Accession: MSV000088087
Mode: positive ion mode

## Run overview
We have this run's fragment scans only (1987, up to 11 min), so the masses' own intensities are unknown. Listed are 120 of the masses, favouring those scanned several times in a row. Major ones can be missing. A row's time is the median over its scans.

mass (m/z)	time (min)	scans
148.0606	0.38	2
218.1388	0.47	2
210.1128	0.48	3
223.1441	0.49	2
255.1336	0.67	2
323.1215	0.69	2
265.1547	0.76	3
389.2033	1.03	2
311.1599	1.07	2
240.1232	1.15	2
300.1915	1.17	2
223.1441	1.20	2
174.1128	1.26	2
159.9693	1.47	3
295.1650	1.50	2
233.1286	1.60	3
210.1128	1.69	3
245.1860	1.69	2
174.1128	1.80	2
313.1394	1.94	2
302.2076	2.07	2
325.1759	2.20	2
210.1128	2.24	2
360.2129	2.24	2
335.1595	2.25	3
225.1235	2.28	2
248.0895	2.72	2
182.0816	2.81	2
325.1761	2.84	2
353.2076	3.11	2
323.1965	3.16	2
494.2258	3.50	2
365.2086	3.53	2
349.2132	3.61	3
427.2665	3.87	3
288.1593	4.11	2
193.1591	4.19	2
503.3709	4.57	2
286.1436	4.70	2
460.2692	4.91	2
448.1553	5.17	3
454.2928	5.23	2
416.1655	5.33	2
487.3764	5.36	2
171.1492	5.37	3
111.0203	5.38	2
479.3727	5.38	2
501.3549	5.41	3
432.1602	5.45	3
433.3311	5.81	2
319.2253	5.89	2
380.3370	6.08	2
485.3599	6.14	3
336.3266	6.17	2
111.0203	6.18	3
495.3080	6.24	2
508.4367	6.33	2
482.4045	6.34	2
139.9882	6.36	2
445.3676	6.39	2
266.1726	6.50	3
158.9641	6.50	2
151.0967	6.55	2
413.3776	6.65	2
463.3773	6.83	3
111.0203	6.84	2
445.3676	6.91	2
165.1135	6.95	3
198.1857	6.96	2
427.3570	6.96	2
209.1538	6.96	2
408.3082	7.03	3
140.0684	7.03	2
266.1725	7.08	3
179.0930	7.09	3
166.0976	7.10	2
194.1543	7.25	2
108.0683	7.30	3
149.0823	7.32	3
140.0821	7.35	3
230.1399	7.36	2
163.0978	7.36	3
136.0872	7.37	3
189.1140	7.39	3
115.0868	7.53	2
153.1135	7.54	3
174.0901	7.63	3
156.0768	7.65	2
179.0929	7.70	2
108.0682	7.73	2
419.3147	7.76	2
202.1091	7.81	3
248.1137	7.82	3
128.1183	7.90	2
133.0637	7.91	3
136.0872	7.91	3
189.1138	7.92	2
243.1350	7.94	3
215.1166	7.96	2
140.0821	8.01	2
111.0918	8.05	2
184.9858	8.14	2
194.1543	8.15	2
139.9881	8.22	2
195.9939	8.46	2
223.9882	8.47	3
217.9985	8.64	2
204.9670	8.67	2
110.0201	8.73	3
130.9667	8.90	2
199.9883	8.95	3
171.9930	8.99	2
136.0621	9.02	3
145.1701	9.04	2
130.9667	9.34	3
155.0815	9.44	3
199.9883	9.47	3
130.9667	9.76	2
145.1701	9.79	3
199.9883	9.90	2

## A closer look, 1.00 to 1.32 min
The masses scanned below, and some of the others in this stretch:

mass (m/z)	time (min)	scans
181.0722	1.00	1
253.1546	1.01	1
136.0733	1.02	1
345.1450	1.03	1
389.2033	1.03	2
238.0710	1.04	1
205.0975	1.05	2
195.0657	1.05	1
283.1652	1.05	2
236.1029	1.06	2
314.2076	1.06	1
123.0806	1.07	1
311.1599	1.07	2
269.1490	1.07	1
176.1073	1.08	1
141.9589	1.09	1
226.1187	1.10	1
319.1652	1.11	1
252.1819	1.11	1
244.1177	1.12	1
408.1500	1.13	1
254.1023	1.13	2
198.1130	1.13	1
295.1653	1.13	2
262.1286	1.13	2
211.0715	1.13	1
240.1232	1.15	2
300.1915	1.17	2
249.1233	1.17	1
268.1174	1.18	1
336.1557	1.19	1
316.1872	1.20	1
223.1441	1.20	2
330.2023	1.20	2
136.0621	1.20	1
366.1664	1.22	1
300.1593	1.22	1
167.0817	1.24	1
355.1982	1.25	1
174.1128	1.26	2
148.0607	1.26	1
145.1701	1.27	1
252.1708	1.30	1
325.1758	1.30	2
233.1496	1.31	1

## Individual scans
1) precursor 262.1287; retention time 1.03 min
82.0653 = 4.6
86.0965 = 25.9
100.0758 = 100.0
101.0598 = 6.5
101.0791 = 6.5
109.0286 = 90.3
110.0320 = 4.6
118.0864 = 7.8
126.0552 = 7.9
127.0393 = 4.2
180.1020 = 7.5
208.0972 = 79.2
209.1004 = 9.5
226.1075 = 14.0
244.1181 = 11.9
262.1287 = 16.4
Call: C11H20NO6+; most likely C11H19NO6 as [M+H]+. No structure assigned.
Candidates for C11H19NO6 [M+H]+, with the chance of each:
- 0.14 CC(O)(CC(=O)O)CC(=O)NCCCCC(=O)O (in silico)
- 0.86 not listed
Assigned peaks:
- m/z 262.1287 C11H20NO6+ precursor
- m/z 244.1181 C11H18NO5+
- m/z 226.1075 C11H16NO4+
- m/z 208.0972 C11H14NO3+
- m/z 180.1020 C10H14NO2+
- m/z 127.0393 C6H7O3+
- m/z 126.0552 C6H8NO2+
- m/z 118.0864 C5H12NO2+
- m/z 109.0286 C6H5O2+
- m/z 101.0598 C5H9O2+
- m/z 100.0758 C5H10NO+
- m/z 86.0965 C5H12N+
- m/z 82.0653 C5H8N+

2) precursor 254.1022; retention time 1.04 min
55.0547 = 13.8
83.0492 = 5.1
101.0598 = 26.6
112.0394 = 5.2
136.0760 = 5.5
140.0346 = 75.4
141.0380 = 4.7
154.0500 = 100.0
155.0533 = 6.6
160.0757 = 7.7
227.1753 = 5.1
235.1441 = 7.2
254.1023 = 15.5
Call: Ion formula C12H16NO5+; adduct and structure open.
Assigned peaks:
- m/z 254.1023 C12H16NO5+ precursor
- m/z 160.0757 C10H10NO+
- m/z 154.0500 C7H8NO3+
- m/z 140.0346 C6H6NO3+
- m/z 136.0760 C8H10NO+
- m/z 112.0394 C5H6NO2+
- m/z 101.0598 C5H9O2+
- m/z 83.0492 C5H7O+
- m/z 55.0547 C4H7+

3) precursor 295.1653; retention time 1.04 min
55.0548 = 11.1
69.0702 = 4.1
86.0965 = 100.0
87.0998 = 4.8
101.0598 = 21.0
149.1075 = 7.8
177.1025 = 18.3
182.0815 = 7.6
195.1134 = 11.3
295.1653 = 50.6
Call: C15H22N2O4, [M+H]+: Ile-Tyr or an isomer (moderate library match). CCC(C)C(N)C(=O)NC(Cc1ccc(O)cc1)C(=O)O. Compound class: Organic acids and derivatives / Carboxylic acids and derivatives.
Assigned peaks:
- m/z 295.1653 C15H23N2O4+ precursor
- m/z 182.0815 C9H12NO3+
- m/z 86.0965 C5H12N+

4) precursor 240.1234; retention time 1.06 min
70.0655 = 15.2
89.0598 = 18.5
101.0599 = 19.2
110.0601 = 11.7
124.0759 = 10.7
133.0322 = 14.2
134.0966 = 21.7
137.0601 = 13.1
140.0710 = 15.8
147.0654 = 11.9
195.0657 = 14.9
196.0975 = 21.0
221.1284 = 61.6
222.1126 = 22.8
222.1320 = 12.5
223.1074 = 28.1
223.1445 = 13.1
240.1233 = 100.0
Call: C12H18NO4+; most likely C12H17NO4 as [M+H]+. No structure assigned. A better scan would help confirm this.
Assigned peaks:
- m/z 240.1233 C12H18NO4+ precursor
- m/z 222.1126 C12H16NO3+
- m/z 196.0975 C10H14NO3+
- m/z 195.0657 C10H11O4+
- m/z 147.0654 C6H11O4+
- m/z 140.0710 C7H10NO2+
- m/z 137.0601 C8H9O2+
- m/z 134.0966 C9H12N+
- m/z 124.0759 C7H10NO+
- m/z 110.0601 C6H8NO+
- m/z 101.0599 C5H9O2+
- m/z 89.0598 C4H9O2+
- m/z 70.0655 C4H8N+

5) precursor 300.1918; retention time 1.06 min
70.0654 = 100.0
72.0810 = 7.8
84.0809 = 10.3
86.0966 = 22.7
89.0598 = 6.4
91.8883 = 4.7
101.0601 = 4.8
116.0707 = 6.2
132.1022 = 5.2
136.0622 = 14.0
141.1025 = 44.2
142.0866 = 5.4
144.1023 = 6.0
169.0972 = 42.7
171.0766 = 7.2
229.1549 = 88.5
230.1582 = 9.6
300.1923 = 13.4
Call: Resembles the [M+H]+ spectrum of diprotin A (CCC(C)C(N)C(=O)N1CCCC1C(=O)NC(C(=O)O)C(C)CC, m/z 342.2387); the precursor differs by -C3H6. That gives C14H25N3O4 ([M+H]+). The formula is firmer than the structure.
Assigned peaks:
- m/z 300.1923 C14H26N3O4+ precursor
- m/z 229.1549 C11H21N2O3+
- m/z 169.0972 C8H13N2O2+
- m/z 141.1025 C7H13N2O+
- m/z 132.1022 C6H14NO2+
- m/z 116.0707 C5H10NO2+
- m/z 86.0966 C5H12N+
- m/z 84.0809 C5H10N+
- m/z 72.0810 C4H10N+
- m/z 70.0654 C4H8N+

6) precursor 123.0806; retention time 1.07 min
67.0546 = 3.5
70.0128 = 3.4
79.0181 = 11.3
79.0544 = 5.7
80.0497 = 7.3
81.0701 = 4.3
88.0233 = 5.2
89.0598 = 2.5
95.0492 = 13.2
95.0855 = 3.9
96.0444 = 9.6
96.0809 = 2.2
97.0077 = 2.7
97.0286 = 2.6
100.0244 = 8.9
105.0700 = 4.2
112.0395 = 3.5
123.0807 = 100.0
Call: C8H11O+; most likely C8H10O as [M+H]+. No structure assigned.

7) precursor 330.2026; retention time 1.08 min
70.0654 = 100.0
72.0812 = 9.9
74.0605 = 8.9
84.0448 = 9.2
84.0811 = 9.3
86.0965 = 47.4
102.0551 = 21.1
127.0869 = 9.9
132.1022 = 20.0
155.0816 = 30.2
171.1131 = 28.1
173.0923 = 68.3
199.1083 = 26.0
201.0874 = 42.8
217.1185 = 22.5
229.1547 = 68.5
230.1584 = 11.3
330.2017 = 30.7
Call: C15H28N3O5+; most likely C15H27N3O5 as [M+H]+. No structure assigned. Class: Carboxylic acids and derivatives.
Candidates for C15H27N3O5 [M+H]+, with the chance of each:
- 0.27 Thr-Pro-Ile, CCC(C)C(NC(=O)C1CCCN1C(=O)C(N)C(C)O)C(=O)O
- 0.15 Thr-Pro-Leu, CC(C)CC(NC(=O)C1CCCN1C(=O)C(N)C(C)O)C(=O)O
- 0.58 not listed
Assigned peaks:
- m/z 330.2017 C15H28N3O5+ precursor
- m/z 229.1547 C11H21N2O3+
- m/z 217.1185 C9H17N2O4+
- m/z 201.0874 C8H13N2O4+
- m/z 199.1083 C9H15N2O3+
- m/z 173.0923 C7H13N2O3+
- m/z 171.1131 C8H15N2O2+
- m/z 155.0816 C7H11N2O2+
- m/z 132.1022 C6H14NO2+
- m/z 127.0869 C6H11N2O+
- m/z 102.0551 C4H8NO2+
- m/z 86.0965 C5H12N+
- m/z 84.0811 C5H10N+
- m/z 84.0448 C4H6NO+
- m/z 74.0605 C3H8NO+
- m/z 72.0812 C4H10N+
- m/z 70.0654 C4H8N+

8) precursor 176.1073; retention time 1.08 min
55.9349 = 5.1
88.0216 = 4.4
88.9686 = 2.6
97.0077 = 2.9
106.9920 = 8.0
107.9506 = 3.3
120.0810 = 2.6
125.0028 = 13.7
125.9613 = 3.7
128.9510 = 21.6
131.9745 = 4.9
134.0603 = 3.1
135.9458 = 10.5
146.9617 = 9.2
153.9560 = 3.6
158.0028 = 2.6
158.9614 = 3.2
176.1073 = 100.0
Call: Losses from the precursor: C3H6 to 134.0603. Low-mass fragments fit 120.0810 C8H10N+. No formula scored well. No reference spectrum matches.

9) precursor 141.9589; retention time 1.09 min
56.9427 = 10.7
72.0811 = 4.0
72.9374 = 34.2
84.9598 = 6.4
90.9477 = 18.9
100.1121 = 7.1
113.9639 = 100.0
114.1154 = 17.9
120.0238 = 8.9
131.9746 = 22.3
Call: Likely inorganic or metal-containing ion.

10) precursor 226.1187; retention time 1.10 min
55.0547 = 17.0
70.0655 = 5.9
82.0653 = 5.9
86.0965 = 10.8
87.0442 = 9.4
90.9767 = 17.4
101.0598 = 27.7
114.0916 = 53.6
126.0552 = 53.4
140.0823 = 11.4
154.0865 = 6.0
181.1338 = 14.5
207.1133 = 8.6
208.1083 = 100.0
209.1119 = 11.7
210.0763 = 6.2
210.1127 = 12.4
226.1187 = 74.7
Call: C10H16N3O3+; most likely C10H15N3O3 as [M+H]+. No structure assigned.
Assigned peaks:
- m/z 226.1187 C10H16N3O3+ precursor
- m/z 208.1083 C10H14N3O2+
- m/z 154.0865 C8H12NO2+
- m/z 140.0823 C6H10N3O+
- m/z 126.0552 C6H8NO2+
- m/z 114.0916 C6H12NO+
- m/z 101.0598 C5H9O2+
- m/z 87.0442 C4H7O2+
- m/z 86.0965 C5H12N+
- m/z 82.0653 C5H8N+
- m/z 70.0655 C4H8N+
- m/z 55.0547 C4H7+

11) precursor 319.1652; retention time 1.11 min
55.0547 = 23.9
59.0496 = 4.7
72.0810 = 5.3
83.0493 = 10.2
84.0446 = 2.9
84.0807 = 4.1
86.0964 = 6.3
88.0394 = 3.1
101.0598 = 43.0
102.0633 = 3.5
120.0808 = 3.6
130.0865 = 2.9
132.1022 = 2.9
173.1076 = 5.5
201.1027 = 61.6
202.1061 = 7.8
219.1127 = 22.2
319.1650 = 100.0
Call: Best ion formula, uncertain: C17H23N2O4+. Another ion of the same compound would help confirm this.
Assigned peaks:
- m/z 319.1650 C17H23N2O4+ precursor
- m/z 219.1127 C12H15N2O2+
- m/z 201.1027 C12H13N2O+
- m/z 173.1076 C11H13N2+
- m/z 132.1022 C6H14NO2+
- m/z 130.0865 C6H12NO2+
- m/z 120.0808 C8H10N+
- m/z 101.0598 C5H9O2+
- m/z 88.0394 C3H6NO2+
- m/z 86.0964 C5H12N+
- m/z 84.0807 C5H10N+
- m/z 84.0446 C4H6NO+
- m/z 83.0493 C5H7O+
- m/z 72.0810 C4H10N+
- m/z 59.0496 C3H7O+
- m/z 55.0547 C4H7+

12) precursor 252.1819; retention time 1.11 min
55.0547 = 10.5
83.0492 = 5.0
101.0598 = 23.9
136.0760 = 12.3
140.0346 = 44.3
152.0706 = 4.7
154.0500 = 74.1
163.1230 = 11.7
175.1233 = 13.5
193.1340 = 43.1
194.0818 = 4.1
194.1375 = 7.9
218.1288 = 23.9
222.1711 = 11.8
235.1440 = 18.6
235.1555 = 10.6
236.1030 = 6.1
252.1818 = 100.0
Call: Best ion formula, uncertain: C12H22N5O+.

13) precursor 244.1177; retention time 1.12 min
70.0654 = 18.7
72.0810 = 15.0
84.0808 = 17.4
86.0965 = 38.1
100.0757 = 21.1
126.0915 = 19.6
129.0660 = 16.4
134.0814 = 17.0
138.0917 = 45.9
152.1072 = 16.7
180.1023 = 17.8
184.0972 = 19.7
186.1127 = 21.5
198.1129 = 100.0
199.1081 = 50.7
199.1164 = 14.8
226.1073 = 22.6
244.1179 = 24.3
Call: Comes out with scan 1, and together they fit one molecule, C11H19NO6, as [M+H]+ there and [M+H-H2O]+ here. So this ion is probably C11H18NO5+.
Candidates for C11H17NO5 [M+H]+, with the chance of each:
- 0.11 CC(C)C(NC(=O)CC=CCC(=O)O)C(=O)O (in silico)
- 0.89 not listed
Assigned peaks:
- m/z 244.1179 C11H18NO5+ precursor
- m/z 226.1073 C11H16NO4+
- m/z 198.1129 C10H16NO3+
- m/z 186.1127 C9H16NO3+
- m/z 184.0972 C9H14NO3+
- m/z 180.1023 C10H14NO2+
- m/z 152.1072 C9H14NO+
- m/z 138.0917 C8H12NO+
- m/z 134.0814 C5H12NO3+
- m/z 126.0915 C7H12NO+
- m/z 100.0757 C5H10NO+
- m/z 86.0965 C5H12N+
- m/z 84.0808 C5H10N+
- m/z 72.0810 C4H10N+
- m/z 70.0654 C4H8N+

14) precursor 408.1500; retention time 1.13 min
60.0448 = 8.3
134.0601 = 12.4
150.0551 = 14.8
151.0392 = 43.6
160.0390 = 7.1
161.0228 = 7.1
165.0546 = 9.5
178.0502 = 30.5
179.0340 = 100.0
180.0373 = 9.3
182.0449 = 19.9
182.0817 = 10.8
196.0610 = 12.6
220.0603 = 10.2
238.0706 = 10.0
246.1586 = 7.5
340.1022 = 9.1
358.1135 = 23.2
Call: Ion formula C16H26NO11+; adduct and structure open. Class: Organooxygen compounds.
Assigned peaks:
- m/z 358.1135 C15H20NO9+
- m/z 340.1022 C15H18NO8+
- m/z 220.0603 C11H10NO4+
- m/z 196.0610 C9H10NO4+
- m/z 182.0817 C9H12NO3+
- m/z 182.0449 C8H8NO4+
- m/z 179.0340 C9H7O4+
- m/z 178.0502 C9H8NO3+
- m/z 165.0546 C9H9O3+
- m/z 161.0228 C9H5O3+
- m/z 160.0390 C9H6NO2+
- m/z 151.0392 C8H7O3+
- m/z 150.0551 C8H8NO2+
- m/z 134.0601 C8H8NO+
- m/z 60.0448 C2H6NO+

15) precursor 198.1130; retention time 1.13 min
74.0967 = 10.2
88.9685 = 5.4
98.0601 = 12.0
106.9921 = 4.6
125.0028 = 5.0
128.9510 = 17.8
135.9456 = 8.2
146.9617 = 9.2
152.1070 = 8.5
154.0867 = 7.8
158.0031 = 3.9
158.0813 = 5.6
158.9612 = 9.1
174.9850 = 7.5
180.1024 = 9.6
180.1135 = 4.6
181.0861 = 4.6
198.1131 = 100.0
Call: Best ion formula, uncertain: C10H16NO3+.
Assigned peaks:
- m/z 198.1131 C10H16NO3+ precursor
- m/z 181.0861 C10H13O3+
- m/z 180.1024 C10H14NO2+
- m/z 158.0813 C7H12NO3+
- m/z 154.0867 C8H12NO2+
- m/z 152.1070 C9H14NO+
- m/z 98.0601 C5H8NO+
- m/z 74.0967 C4H12N+

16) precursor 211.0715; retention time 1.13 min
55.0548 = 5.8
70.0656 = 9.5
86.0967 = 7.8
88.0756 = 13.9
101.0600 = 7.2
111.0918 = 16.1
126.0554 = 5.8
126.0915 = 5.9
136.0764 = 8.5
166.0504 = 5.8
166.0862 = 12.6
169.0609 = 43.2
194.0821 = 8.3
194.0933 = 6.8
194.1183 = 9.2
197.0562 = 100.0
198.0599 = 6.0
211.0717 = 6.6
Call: C9H11N2O4+; most likely C9H10N2O4 as [M+H]+. No structure assigned.
Assigned peaks:
- m/z 211.0717 C9H11N2O4+ precursor
- m/z 197.0562 C8H9N2O4+
- m/z 169.0609 C7H9N2O3+
- m/z 166.0504 C8H8NO3+
- m/z 136.0764 C8H10NO+
- m/z 126.0554 C6H8NO2+
- m/z 111.0918 C6H11N2+
- m/z 101.0600 C5H9O2+
- m/z 70.0656 C4H8N+
- m/z 55.0548 C4H7+

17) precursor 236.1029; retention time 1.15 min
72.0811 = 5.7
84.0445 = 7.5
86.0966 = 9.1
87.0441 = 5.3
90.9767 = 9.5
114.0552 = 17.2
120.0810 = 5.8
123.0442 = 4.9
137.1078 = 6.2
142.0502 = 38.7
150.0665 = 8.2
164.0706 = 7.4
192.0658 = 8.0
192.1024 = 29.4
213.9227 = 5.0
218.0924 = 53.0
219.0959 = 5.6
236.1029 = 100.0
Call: Ion formula C11H14N3O3+; adduct and structure open.
Assigned peaks:
- m/z 236.1029 C11H14N3O3+ precursor
- m/z 218.0924 C11H12N3O2+
- m/z 192.0658 C10H10NO3+
- m/z 164.0706 C9H10NO2+
- m/z 150.0665 C7H8N3O+
- m/z 142.0502 C6H8NO3+
- m/z 137.1078 C8H13N2+
- m/z 123.0442 C7H7O2+
- m/z 120.0810 C8H10N+
- m/z 114.0552 C5H8NO2+
- m/z 87.0441 C4H7O2+
- m/z 84.0445 C4H6NO+
- m/z 72.0811 C4H10N+

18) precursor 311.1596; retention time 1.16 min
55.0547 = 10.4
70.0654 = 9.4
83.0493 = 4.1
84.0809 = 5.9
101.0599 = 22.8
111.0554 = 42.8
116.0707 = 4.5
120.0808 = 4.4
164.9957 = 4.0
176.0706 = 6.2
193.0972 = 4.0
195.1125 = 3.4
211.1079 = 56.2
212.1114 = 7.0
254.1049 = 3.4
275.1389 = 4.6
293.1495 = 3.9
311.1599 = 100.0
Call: Best ion formula, uncertain: C15H23N2O5+. May be an in-source fragment.
Assigned peaks:
- m/z 311.1599 C15H23N2O5+ precursor
- m/z 293.1495 C15H21N2O4+
- m/z 275.1389 C15H19N2O3+
- m/z 211.1079 C10H15N2O3+
- m/z 195.1125 C10H15N2O2+
- m/z 193.0972 C10H13N2O2+
- m/z 176.0706 C10H10NO2+
- m/z 120.0808 C8H10N+
- m/z 116.0707 C5H10NO2+
- m/z 111.0554 C5H7N2O+
- m/z 101.0599 C5H9O2+
- m/z 84.0809 C5H10N+
- m/z 83.0493 C5H7O+
- m/z 70.0654 C4H8N+
- m/z 55.0547 C4H7+

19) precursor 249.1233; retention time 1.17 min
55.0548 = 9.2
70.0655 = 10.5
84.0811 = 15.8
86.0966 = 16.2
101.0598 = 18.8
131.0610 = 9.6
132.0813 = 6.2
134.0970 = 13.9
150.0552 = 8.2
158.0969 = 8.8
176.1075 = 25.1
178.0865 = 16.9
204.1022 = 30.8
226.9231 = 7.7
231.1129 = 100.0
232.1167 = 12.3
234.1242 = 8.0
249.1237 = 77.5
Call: Ion formula C13H17N2O3+; adduct and structure open.
Assigned peaks:
- m/z 249.1237 C13H17N2O3+ precursor
- m/z 231.1129 C13H15N2O2+
- m/z 204.1022 C12H14NO2+
- m/z 178.0865 C10H12NO2+
- m/z 176.1075 C11H14NO+
- m/z 158.0969 C11H12N+
- m/z 150.0552 C8H8NO2+
- m/z 134.0970 C9H12N+
- m/z 132.0813 C9H10N+
- m/z 131.0610 C8H7N2+
- m/z 101.0598 C5H9O2+
- m/z 86.0966 C5H12N+
- m/z 84.0811 C5H10N+
- m/z 70.0655 C4H8N+
- m/z 55.0548 C4H7+

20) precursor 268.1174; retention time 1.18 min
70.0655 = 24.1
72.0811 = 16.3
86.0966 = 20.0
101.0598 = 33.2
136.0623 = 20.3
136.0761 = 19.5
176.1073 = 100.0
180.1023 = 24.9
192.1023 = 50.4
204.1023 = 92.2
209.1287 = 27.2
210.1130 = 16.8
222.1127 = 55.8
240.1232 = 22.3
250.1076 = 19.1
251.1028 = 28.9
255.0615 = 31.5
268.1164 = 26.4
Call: Ion formula C13H18NO5+; adduct and structure open.
Assigned peaks:
- m/z 268.1164 C13H18NO5+ precursor
- m/z 250.1076 C13H16NO4+
- m/z 240.1232 C12H18NO4+
- m/z 222.1127 C12H16NO3+
- m/z 210.1130 C11H16NO3+
- m/z 204.1023 C12H14NO2+
- m/z 192.1023 C11H14NO2+
- m/z 180.1023 C10H14NO2+
- m/z 176.1073 C11H14NO+
- m/z 136.0761 C8H10NO+
- m/z 101.0598 C5H9O2+
- m/z 86.0966 C5H12N+
- m/z 72.0811 C4H10N+
- m/z 70.0655 C4H8N+

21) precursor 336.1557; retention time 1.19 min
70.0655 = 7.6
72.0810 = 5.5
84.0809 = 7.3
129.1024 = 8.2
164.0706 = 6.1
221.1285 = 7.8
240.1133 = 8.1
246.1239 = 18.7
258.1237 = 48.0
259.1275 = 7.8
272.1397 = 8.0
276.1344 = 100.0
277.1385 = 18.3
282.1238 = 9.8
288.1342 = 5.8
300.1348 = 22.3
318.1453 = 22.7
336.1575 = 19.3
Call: C16H22N3O5+; most likely C16H21N3O5 as [M+H]+. No structure assigned.
Assigned peaks:
- m/z 336.1575 C16H22N3O5+ precursor
- m/z 318.1453 C16H20N3O4+
- m/z 300.1348 C16H18N3O3+
- m/z 288.1342 C15H18N3O3+
- m/z 282.1238 C16H16N3O2+
- m/z 276.1344 C14H18N3O3+
- m/z 272.1397 C15H18N3O2+
- m/z 258.1237 C14H16N3O2+
- m/z 246.1239 C13H16N3O2+
- m/z 240.1133 C14H14N3O+
- m/z 221.1285 C12H17N2O2+
- m/z 164.0706 C9H10NO2+
- m/z 129.1024 C6H13N2O+
- m/z 84.0809 C5H10N+
- m/z 72.0810 C4H10N+
- m/z 70.0655 C4H8N+

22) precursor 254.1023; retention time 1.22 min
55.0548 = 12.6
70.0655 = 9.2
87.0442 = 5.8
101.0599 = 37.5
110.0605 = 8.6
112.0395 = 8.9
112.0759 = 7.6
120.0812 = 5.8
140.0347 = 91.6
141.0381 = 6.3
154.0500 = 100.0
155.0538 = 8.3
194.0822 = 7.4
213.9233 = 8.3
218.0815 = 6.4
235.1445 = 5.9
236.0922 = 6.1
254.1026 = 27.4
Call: Ion formula C12H16NO5+; adduct and structure open.
Assigned peaks:
- m/z 254.1026 C12H16NO5+ precursor
- m/z 236.0922 C12H14NO4+
- m/z 218.0815 C12H12NO3+
- m/z 194.0822 C10H12NO3+
- m/z 154.0500 C7H8NO3+
- m/z 140.0347 C6H6NO3+
- m/z 120.0812 C8H10N+
- m/z 112.0759 C6H10NO+
- m/z 112.0395 C5H6NO2+
- m/z 110.0605 C6H8NO+
- m/z 101.0599 C5H9O2+
- m/z 87.0442 C4H7O2+
- m/z 70.0655 C4H8N+
- m/z 55.0548 C4H7+

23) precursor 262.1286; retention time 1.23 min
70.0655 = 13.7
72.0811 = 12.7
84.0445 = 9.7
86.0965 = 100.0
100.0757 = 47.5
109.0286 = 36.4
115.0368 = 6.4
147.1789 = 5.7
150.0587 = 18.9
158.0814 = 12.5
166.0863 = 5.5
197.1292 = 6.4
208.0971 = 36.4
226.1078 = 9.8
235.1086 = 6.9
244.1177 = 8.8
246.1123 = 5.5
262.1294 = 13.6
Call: C11H20NO6+; most likely C11H19NO6 as [M+H]+. No structure assigned.
Candidates for C11H19NO6 [M+H]+, with the chance of each:
- 0.14 CC(O)(CC(=O)O)CC(=O)NCCCCC(=O)O (in silico)
- 0.86 not listed
Assigned peaks:
- m/z 262.1294 C11H20NO6+ precursor
- m/z 244.1177 C11H18NO5+
- m/z 226.1078 C11H16NO4+
- m/z 208.0971 C11H14NO3+
- m/z 166.0863 C9H12NO2+
- m/z 158.0814 C7H12NO3+
- m/z 109.0286 C6H5O2+
- m/z 100.0757 C5H10NO+
- m/z 86.0965 C5H12N+
- m/z 84.0445 C4H6NO+
- m/z 72.0811 C4H10N+
- m/z 70.0655 C4H8N+

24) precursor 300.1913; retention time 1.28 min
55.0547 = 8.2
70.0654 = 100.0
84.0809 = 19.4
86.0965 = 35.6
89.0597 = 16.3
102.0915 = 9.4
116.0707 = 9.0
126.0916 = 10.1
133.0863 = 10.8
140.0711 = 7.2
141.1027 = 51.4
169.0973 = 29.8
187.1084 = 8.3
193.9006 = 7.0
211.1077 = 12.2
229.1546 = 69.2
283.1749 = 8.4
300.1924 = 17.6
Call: C14H26N3O4+; most likely C14H25N3O4 as [M+H]+. No structure assigned.
Candidates for C14H25N3O4 [M+H]+, with the chance of each:
- 0.48 Ala-Pro-Ile, CCC(C)C(NC(=O)C1CCCN1C(=O)C(C)N)C(=O)O
- 0.12 Ala-Pro-Leu, CC(C)CC(NC(=O)C1CCCN1C(=O)C(C)N)C(=O)O
- 0.40 not listed
Assigned peaks:
- m/z 300.1924 C14H26N3O4+ precursor
- m/z 229.1546 C11H21N2O3+
- m/z 211.1077 C10H15N2O3+
- m/z 187.1084 C8H15N2O3+
- m/z 169.0973 C8H13N2O2+
- m/z 141.1027 C7H13N2O+
- m/z 140.0711 C7H10NO2+
- m/z 126.0916 C7H12NO+
- m/z 116.0707 C5H10NO2+
- m/z 102.0915 C5H12NO+
- m/z 86.0965 C5H12N+
- m/z 84.0809 C5H10N+
- m/z 70.0654 C4H8N+
- m/z 55.0547 C4H7+

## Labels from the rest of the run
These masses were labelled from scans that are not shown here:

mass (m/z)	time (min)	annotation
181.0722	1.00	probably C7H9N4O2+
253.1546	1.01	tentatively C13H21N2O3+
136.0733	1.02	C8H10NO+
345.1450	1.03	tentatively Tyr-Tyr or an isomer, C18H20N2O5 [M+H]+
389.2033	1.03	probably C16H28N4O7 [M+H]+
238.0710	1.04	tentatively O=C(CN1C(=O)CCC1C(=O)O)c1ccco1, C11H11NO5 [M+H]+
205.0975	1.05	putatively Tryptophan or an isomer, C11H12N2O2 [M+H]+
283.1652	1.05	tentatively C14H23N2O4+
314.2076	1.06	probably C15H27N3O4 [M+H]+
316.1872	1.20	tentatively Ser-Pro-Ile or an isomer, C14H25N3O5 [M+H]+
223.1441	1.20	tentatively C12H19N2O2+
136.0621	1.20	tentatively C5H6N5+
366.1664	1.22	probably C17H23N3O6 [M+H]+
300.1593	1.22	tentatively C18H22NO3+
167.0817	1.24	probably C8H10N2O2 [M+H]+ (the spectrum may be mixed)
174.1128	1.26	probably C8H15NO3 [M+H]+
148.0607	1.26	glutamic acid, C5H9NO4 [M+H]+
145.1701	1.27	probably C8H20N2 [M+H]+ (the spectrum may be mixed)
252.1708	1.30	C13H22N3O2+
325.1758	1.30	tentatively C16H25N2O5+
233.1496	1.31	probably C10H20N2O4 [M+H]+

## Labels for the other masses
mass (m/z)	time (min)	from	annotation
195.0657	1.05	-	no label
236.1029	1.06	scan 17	C11H14N3O3+
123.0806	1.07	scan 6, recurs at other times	probably C8H10O [M+H]+ (perhaps background, or a peak's tail)
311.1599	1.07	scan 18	tentatively C15H23N2O5+
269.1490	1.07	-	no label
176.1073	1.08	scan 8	no label
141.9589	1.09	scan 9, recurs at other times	probably an inorganic or metal-containing ion (perhaps background, or a peak's tail)
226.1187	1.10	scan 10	probably C10H15N3O3 [M+H]+
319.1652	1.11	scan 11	tentatively C17H23N2O4+
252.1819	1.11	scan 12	tentatively C12H22N5O+
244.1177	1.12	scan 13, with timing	probably [M+H-H2O]+ of the molecule that gives 262.1286 (C11H19NO6)
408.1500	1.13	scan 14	C16H26NO11+
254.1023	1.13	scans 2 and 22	C12H16NO5+
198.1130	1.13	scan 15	tentatively C10H16NO3+
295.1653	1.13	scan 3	tentatively Ile-Tyr or an isomer, C15H22N2O4 [M+H]+
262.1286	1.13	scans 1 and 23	probably C11H19NO6 [M+H]+
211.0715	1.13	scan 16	probably C9H10N2O4 [M+H]+
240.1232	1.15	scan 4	probably C12H17NO4 [M+H]+
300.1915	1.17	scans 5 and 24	probably C14H25N3O4 [M+H]+
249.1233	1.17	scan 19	C13H17N2O3+
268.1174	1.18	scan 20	C13H18NO5+
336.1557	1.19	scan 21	probably C16H21N3O5 [M+H]+
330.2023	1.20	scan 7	probably C15H27N3O5 [M+H]+
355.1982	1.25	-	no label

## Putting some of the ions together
- At 1.13 min, 2 masses probably come from one molecule, C11H19NO6: 262.1286 [M+H]+ and 244.1177 [M+H-H2O]+.